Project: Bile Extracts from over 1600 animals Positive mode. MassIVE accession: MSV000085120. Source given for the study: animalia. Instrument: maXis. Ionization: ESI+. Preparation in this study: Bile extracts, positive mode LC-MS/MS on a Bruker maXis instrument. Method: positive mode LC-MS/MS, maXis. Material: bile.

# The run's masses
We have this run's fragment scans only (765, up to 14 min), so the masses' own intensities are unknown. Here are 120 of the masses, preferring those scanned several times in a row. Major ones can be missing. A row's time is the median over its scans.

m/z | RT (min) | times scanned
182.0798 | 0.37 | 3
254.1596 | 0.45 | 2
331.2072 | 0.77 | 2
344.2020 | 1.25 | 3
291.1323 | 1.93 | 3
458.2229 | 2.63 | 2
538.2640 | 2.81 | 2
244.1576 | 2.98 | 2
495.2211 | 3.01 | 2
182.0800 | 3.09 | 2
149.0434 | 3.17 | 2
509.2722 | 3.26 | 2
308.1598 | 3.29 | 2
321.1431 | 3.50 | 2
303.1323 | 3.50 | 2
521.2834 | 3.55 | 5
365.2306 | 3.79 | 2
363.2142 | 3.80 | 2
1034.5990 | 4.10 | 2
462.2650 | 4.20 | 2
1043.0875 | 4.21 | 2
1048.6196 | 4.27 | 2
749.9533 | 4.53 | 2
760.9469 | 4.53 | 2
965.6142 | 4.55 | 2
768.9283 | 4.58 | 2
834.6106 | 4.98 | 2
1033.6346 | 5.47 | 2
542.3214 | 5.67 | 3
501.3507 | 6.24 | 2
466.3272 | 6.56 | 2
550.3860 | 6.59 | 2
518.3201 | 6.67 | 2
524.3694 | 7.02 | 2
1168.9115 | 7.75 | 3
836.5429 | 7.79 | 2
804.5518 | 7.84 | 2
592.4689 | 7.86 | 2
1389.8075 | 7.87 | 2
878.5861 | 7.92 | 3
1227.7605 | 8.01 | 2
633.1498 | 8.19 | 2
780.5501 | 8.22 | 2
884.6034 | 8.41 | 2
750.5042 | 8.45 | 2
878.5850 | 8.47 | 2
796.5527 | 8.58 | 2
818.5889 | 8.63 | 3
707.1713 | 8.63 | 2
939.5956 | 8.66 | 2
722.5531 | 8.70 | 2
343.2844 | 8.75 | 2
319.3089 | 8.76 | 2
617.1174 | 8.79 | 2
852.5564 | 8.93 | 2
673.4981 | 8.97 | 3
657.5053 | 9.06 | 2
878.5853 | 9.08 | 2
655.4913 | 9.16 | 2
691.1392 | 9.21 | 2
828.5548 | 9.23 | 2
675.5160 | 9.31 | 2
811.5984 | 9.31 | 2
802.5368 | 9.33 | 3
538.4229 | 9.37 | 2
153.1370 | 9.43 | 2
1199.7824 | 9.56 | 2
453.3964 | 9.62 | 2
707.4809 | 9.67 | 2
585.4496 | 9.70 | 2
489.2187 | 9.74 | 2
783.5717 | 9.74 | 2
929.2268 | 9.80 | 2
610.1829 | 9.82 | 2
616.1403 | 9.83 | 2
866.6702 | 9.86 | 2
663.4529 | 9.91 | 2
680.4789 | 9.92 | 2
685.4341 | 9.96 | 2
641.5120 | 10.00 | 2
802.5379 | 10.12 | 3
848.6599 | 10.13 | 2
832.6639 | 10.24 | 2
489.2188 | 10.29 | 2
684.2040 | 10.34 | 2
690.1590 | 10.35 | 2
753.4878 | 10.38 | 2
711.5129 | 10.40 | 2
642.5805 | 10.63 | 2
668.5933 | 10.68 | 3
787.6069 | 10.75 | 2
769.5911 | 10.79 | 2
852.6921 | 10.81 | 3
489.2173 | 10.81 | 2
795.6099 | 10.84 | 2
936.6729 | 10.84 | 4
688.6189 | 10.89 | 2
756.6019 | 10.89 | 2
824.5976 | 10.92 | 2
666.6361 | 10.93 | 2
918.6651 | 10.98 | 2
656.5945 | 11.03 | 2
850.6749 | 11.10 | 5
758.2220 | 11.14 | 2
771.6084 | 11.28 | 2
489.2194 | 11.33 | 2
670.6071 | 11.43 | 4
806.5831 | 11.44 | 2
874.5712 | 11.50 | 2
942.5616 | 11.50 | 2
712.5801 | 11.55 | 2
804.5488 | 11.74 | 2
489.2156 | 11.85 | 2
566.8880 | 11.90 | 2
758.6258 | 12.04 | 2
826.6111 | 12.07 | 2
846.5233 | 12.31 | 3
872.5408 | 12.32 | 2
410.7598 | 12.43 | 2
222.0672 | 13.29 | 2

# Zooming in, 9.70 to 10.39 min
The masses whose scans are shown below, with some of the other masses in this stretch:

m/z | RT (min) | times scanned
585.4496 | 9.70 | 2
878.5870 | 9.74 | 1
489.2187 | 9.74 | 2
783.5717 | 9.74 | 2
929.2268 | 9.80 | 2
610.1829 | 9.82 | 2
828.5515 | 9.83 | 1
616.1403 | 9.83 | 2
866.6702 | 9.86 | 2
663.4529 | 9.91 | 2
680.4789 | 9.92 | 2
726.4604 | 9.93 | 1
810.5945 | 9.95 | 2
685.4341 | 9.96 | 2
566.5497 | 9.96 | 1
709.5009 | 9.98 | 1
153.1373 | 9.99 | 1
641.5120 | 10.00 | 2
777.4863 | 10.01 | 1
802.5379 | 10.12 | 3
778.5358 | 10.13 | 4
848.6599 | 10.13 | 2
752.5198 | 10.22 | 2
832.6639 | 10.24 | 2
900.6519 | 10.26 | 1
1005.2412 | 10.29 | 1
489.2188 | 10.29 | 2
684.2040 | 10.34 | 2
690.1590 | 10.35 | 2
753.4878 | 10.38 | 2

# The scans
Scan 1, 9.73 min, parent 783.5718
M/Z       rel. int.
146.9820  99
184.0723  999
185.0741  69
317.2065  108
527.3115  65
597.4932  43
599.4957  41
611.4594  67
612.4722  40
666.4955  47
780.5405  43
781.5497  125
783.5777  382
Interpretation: Best ion formula, uncertain: C42H82NNaO8P+. The selected precursor is its M+1 isotope peak.

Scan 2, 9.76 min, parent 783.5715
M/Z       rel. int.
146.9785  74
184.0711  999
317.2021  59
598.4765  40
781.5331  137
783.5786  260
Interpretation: Best ion formula, uncertain: C42H82NNaO8P+. The selected precursor is its M+1 isotope peak.

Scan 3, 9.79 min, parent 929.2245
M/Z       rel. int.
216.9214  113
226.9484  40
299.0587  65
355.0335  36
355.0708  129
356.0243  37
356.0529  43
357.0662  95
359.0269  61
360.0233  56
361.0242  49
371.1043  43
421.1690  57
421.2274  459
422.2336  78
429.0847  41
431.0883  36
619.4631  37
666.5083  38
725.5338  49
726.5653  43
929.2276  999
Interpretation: Reads as siloxane background ion. This scan alone may not settle the call.

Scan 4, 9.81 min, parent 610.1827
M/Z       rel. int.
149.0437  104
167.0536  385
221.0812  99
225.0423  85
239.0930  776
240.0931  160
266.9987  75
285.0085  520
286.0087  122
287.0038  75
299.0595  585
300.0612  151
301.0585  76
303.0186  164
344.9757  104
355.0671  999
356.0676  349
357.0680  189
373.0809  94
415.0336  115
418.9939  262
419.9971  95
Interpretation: Reads as siloxane background ion. This scan alone may not settle the call.

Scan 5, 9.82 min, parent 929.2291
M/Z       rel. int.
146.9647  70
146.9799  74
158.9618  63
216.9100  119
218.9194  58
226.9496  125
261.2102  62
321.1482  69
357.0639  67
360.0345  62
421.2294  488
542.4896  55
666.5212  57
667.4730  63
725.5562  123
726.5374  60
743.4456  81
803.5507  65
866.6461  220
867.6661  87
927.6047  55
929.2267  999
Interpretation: Reads as siloxane background ion. This scan alone may not settle the call.

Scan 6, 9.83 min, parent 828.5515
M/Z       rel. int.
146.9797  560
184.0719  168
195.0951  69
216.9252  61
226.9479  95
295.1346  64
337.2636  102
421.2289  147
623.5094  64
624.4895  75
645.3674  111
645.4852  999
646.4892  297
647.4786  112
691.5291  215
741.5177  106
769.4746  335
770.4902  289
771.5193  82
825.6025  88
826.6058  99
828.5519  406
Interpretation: Ion formula C46H80NNaO8P+; adduct and structure open. Likely class: Glycerophospholipids. This scan alone may not settle the call.
Fragment ions:
  828.5519: precursor
  771.5193: C44H77NaO7P+
  769.4746: C43H71NaO8P+
  146.9797: C2H5NaO4P+

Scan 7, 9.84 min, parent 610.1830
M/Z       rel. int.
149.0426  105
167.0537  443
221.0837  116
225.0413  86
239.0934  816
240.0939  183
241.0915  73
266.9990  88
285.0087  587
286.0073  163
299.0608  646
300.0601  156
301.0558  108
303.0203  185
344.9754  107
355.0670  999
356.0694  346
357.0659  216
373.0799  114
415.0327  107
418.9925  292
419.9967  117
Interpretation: Reads as siloxane background ion.

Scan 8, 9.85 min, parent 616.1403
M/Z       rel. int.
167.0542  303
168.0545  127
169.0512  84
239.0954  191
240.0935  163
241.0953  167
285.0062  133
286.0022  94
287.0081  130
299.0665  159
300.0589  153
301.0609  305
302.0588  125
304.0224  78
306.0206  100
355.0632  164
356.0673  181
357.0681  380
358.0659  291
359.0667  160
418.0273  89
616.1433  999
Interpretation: Tentative formulas, best first: C25H31NO15P+ 0.08. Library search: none.

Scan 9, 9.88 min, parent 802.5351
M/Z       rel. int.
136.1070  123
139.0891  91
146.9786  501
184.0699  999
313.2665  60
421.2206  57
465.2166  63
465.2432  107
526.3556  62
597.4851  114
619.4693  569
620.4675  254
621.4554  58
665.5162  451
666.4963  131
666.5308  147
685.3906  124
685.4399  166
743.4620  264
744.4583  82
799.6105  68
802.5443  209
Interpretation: Best ion formula, uncertain: C46H77NO8P+.

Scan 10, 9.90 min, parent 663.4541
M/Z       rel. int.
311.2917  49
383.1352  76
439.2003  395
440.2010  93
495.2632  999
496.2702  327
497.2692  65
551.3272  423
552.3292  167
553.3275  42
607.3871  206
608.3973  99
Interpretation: Putatively Tris(2,4-di-tert-butylphenyl)phosphate (C42H63O4P, [M+H]+): CC(C)(C)c1ccc(OP(=O)(Oc2ccc(C(C)(C)C)cc2C(C)(C)C)Oc2ccc(C(C)(C)C)cc2C(C)(C)C)c(C(C)(C)C)c1.
Fragment ions:
  607.3871: C38H56O4P+
  551.3272: C34H48O4P+
  495.2632: C30H40O4P+
  439.2003: C26H32O4P+

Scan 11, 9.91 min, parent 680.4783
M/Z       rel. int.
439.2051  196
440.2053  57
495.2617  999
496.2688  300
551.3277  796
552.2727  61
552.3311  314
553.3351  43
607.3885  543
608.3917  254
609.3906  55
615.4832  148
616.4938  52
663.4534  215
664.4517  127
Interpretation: Appears at about the same time as scan 10, and the two masses fit one molecule, C42H63O4P, as [M+H]+ there and [M+NH4]+ here. [M+NH4]+ of C42H63O4P, probably Tris(2,4-di-tert-butylphenyl)phosphate, CC(C)(C)c1ccc(OP(=O)(Oc2ccc(C(C)(C)C)cc2C(C)(C)C)Oc2ccc(C(C)(C)C)cc2C(C)(C)C)c(C(C)(C)C)c1. Likely class: Organic phosphoric acids and derivatives.
Chance of each structure for C42H63O4P [M+NH4]+:
  0.79 Tris(2,4-di-tert-butylphenyl)phosphate, CC(C)(C)c1ccc(OP(=O)(Oc2ccc(C(C)(C)C)cc2C(C)(C)C)Oc2ccc(C(C)(C)C)cc2C(C)(C)C)c(C(C)(C)C)c1
  0.21 other
Fragment ions:
  663.4534: C42H64O4P+
  607.3885: C38H56O4P+
  551.3277: C34H48O4P+
  495.2617: C30H40O4P+

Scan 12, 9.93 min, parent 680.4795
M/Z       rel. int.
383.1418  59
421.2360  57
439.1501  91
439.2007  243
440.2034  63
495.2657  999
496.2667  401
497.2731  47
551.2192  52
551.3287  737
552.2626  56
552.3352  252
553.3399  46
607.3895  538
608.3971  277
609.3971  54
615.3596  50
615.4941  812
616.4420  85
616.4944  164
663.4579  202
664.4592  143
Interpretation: Elutes with scan 10, and together they fit one molecule, C42H63O4P, as [M+H]+ there and [M+NH4]+ here. [M+NH4]+ of C42H63O4P, probably Tris(2,4-di-tert-butylphenyl)phosphate, CC(C)(C)c1ccc(OP(=O)(Oc2ccc(C(C)(C)C)cc2C(C)(C)C)Oc2ccc(C(C)(C)C)cc2C(C)(C)C)c(C(C)(C)C)c1. Likely class: Organic phosphoric acids and derivatives. This scan alone may not settle the call.
Chance of each structure for C42H63O4P [M+NH4]+:
  0.75 Tris(2,4-di-tert-butylphenyl)phosphate, CC(C)(C)c1ccc(OP(=O)(Oc2ccc(C(C)(C)C)cc2C(C)(C)C)Oc2ccc(C(C)(C)C)cc2C(C)(C)C)c(C(C)(C)C)c1
  0.25 other
Fragment ions:
  616.4420: C37H63NO4P+
  609.3971: C38H58O4P+
  607.3895: C38H56O4P+
  551.3287: C34H48O4P+
  495.2657: C30H40O4P+
  439.2007: C26H32O4P+

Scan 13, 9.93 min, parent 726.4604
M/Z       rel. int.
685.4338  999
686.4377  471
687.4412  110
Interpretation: Best ion formula, uncertain: C32H74NO12P2+. This ion alone may not settle the call.

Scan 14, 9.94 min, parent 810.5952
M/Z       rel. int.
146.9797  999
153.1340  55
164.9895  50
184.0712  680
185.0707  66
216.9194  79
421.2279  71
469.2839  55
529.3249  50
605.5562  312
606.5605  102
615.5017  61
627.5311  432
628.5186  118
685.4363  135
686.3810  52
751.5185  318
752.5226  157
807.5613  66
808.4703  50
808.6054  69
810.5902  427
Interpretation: Ion formula C46H85NO8P+; adduct and structure open. This scan alone may not settle the call.
Fragment ions:
  810.5902: precursor
  751.5185: C43H76O8P+
  627.5311: C41H71O4+
  529.3249: C28H50O7P+
  184.0712: C5H15NO4P+

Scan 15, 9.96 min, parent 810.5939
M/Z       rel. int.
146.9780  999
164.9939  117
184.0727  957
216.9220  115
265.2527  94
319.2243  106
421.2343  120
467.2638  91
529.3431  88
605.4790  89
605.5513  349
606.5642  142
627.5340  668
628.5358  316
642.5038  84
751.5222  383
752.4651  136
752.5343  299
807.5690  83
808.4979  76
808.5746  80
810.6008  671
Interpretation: Ion formula C46H85NO8P+; adduct and structure open. Likely class: Glycerophospholipids.
Fragment ions:
  810.6008: precursor
  751.5222: C43H76O8P+
  627.5340: C41H71O4+
  605.5513: C39H73O4+
  319.2243: C20H31O3+
  265.2527: C18H33O+
  164.9939: C4H6O5P+

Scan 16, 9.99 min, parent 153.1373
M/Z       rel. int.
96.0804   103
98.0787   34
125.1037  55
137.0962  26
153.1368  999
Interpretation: Best ion formula, uncertain: C9H17N2+.

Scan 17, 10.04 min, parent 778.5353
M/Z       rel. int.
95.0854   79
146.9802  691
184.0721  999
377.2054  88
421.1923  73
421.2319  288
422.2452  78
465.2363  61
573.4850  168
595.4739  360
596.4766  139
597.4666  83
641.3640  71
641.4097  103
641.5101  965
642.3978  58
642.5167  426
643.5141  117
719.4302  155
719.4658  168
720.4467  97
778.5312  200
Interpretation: A weak lead: PC 36:6, C44H76NO8P, [M+H]+.
Fragment ions:
  778.5312: precursor
  719.4658: C41H68O8P+
  642.5167: C37H73NO5P+
  641.4097: C35H62O8P+
  573.4850: C37H65O4+
  465.2363: C25H38O6P+
  184.0721: C5H15NO4P+
  95.0854: C7H11+

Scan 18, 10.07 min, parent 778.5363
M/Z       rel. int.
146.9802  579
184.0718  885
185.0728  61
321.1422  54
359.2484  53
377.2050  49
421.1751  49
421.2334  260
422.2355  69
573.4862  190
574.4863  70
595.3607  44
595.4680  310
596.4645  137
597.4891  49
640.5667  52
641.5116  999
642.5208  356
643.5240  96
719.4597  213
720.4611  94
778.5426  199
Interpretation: Probably PC 36:6, C44H76NO8P, as [M+H]+.
Fragment ions:
  719.4597: C41H68O8P+
  597.4891: C39H65O4+
  573.4862: C37H65O4+
  321.1422: C14H26O6P+
  184.0718: C5H15NO4P+

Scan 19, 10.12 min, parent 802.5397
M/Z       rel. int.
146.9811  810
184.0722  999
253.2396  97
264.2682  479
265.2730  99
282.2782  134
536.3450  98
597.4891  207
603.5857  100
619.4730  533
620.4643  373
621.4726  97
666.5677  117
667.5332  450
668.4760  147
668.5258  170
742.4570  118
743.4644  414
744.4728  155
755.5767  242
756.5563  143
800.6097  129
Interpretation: Best ion formula, uncertain: C44H78NNaO8P+. This scan alone may not settle the call.
Fragment ions:
  743.4644: C41H69NaO8P+
  282.2782: C18H36NO+
  264.2682: C18H34N+
  146.9811: C2H5NaO4P+

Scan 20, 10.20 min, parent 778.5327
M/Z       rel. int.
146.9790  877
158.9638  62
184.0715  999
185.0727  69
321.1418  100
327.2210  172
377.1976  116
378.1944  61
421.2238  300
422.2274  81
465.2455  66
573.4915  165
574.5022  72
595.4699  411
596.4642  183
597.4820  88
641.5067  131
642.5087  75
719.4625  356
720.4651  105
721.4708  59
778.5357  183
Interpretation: Best ion formula, uncertain: C42H78NNaO8P+. Likely class: Glycerophospholipids.
Fragment ions:
  778.5357: precursor
  721.4708: C39H71NaO8P+
  719.4625: C39H69NaO8P+

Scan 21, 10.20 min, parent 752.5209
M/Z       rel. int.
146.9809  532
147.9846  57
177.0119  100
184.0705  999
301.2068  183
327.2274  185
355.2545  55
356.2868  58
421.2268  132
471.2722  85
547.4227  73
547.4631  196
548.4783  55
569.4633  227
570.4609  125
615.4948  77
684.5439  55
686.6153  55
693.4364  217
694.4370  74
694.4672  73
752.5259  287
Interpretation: Ion C42H75NO8P+, likely [M+H]+ of C42H74NO8P; structure open.
Fragment ions:
  752.5259: precursor
  615.4948: C39H67O5+
  547.4227: C34H60O3P+
  184.0705: C5H15NO4P+

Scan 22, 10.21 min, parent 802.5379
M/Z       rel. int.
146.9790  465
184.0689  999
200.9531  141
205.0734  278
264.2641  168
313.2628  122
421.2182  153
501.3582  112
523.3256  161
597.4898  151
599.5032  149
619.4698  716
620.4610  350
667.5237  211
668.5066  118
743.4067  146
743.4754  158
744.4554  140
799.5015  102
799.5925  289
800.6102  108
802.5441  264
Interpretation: Best ion formula, uncertain: C46H77NO8P+.

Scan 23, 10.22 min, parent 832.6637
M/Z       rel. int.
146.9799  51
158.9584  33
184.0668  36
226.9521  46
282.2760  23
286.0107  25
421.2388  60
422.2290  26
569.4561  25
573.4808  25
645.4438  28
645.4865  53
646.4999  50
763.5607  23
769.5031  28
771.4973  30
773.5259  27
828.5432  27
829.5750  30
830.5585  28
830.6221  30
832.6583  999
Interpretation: Ion formula C48H91NNaO8+; adduct and structure open. This ion alone may not settle the call.

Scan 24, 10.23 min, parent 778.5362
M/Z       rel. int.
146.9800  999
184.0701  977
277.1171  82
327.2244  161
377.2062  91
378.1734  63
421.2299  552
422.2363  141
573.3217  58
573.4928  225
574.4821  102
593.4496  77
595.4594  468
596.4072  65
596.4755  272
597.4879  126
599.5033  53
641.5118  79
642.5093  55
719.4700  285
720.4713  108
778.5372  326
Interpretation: Best ion formula, uncertain: C44H77NO8P+. Likely class: Glycerophospholipids.
Fragment ions:
  778.5372: precursor
  599.5033: C39H67O4+
  597.4879: C39H65O4+
  574.4821: C36H64NO4+
  277.1171: C12H22O5P+

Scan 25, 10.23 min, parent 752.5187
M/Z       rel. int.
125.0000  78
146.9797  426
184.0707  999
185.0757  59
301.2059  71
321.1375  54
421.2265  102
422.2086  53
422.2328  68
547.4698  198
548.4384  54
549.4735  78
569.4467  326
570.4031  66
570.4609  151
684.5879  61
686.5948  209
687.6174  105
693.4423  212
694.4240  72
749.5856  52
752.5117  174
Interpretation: Ion C42H75NO8P+, likely [M+H]+ of C42H74NO8P; structure open.
Fragment ions:
  752.5117: precursor
  693.4423: C39H66O8P+
  548.4384: C30H63NO5P+
  547.4698: C35H63O4+
  422.2086: C22H33NO5P+
  184.0707: C5H15NO4P+
  125.0000: C2H6O4P+

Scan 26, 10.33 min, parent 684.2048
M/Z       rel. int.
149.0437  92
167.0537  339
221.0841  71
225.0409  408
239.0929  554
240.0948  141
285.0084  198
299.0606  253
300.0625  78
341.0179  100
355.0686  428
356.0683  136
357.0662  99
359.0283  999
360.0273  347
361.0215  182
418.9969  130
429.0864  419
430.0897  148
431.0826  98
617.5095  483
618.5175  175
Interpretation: Reads as siloxane background ion.

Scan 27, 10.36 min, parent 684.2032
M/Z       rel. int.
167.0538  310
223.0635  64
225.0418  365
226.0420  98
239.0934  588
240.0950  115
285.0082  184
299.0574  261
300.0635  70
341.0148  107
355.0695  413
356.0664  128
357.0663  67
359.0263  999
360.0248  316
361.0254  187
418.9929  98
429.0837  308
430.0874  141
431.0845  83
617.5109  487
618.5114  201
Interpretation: Reads as siloxane background ion.

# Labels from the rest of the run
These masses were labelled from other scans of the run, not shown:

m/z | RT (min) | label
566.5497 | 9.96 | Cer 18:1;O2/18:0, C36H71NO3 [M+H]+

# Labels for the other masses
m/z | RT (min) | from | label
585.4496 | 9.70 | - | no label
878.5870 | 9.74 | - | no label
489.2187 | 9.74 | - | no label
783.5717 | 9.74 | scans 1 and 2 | perhaps an isotope peak of C42H82NNaO8P+
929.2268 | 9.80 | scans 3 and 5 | probably a siloxane background ion
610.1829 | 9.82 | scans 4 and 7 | probably a siloxane background ion
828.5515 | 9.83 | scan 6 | probably C46H80NNaO8P+
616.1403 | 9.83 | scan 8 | no label
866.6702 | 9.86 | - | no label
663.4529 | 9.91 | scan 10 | putatively Tris(2,4-di-tert-butylphenyl)phosphate, C42H63O4P [M+H]+, usually a lab contaminant
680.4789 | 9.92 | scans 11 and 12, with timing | probably [M+NH4]+ of the molecule that gives 663.4529 (putatively Tris(2,4-di-tert-butylphenyl)phosphate), usually a lab contaminant
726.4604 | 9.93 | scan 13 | tentatively C32H74NO12P2+
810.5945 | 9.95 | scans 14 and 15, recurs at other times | probably C46H85NO8P+ (perhaps background, or a peak's tail)
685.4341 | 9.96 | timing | probably [M+Na]+ of the molecule that gives 663.4529 (putatively Tris(2,4-di-tert-butylphenyl)phosphate), usually a lab contaminant
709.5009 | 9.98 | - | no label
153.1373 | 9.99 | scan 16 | tentatively C9H17N2+
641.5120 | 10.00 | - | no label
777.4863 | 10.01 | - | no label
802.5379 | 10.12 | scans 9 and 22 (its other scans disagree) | tentatively C46H77NO8P+
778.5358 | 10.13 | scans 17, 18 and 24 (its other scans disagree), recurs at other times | likely PC 36:6, C44H76NO8P [M+H]+ (perhaps background, or a peak's tail)
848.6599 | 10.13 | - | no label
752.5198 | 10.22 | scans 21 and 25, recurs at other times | probably C42H74NO8P [M+H]+ (perhaps background, or a peak's tail)
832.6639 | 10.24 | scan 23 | probably C48H91NNaO8+
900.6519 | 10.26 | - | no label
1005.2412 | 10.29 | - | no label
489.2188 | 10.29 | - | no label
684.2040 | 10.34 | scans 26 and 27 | probably a siloxane background ion
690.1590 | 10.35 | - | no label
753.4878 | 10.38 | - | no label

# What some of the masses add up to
- At 9.91 min, 3 masses probably come from one molecule, putatively Tris(2,4-di-tert-butylphenyl)phosphate (C42H63O4P), usually a lab contaminant: 663.4529 [M+H]+, 685.4341 [M+Na]+ and 680.4789 [M+NH4]+.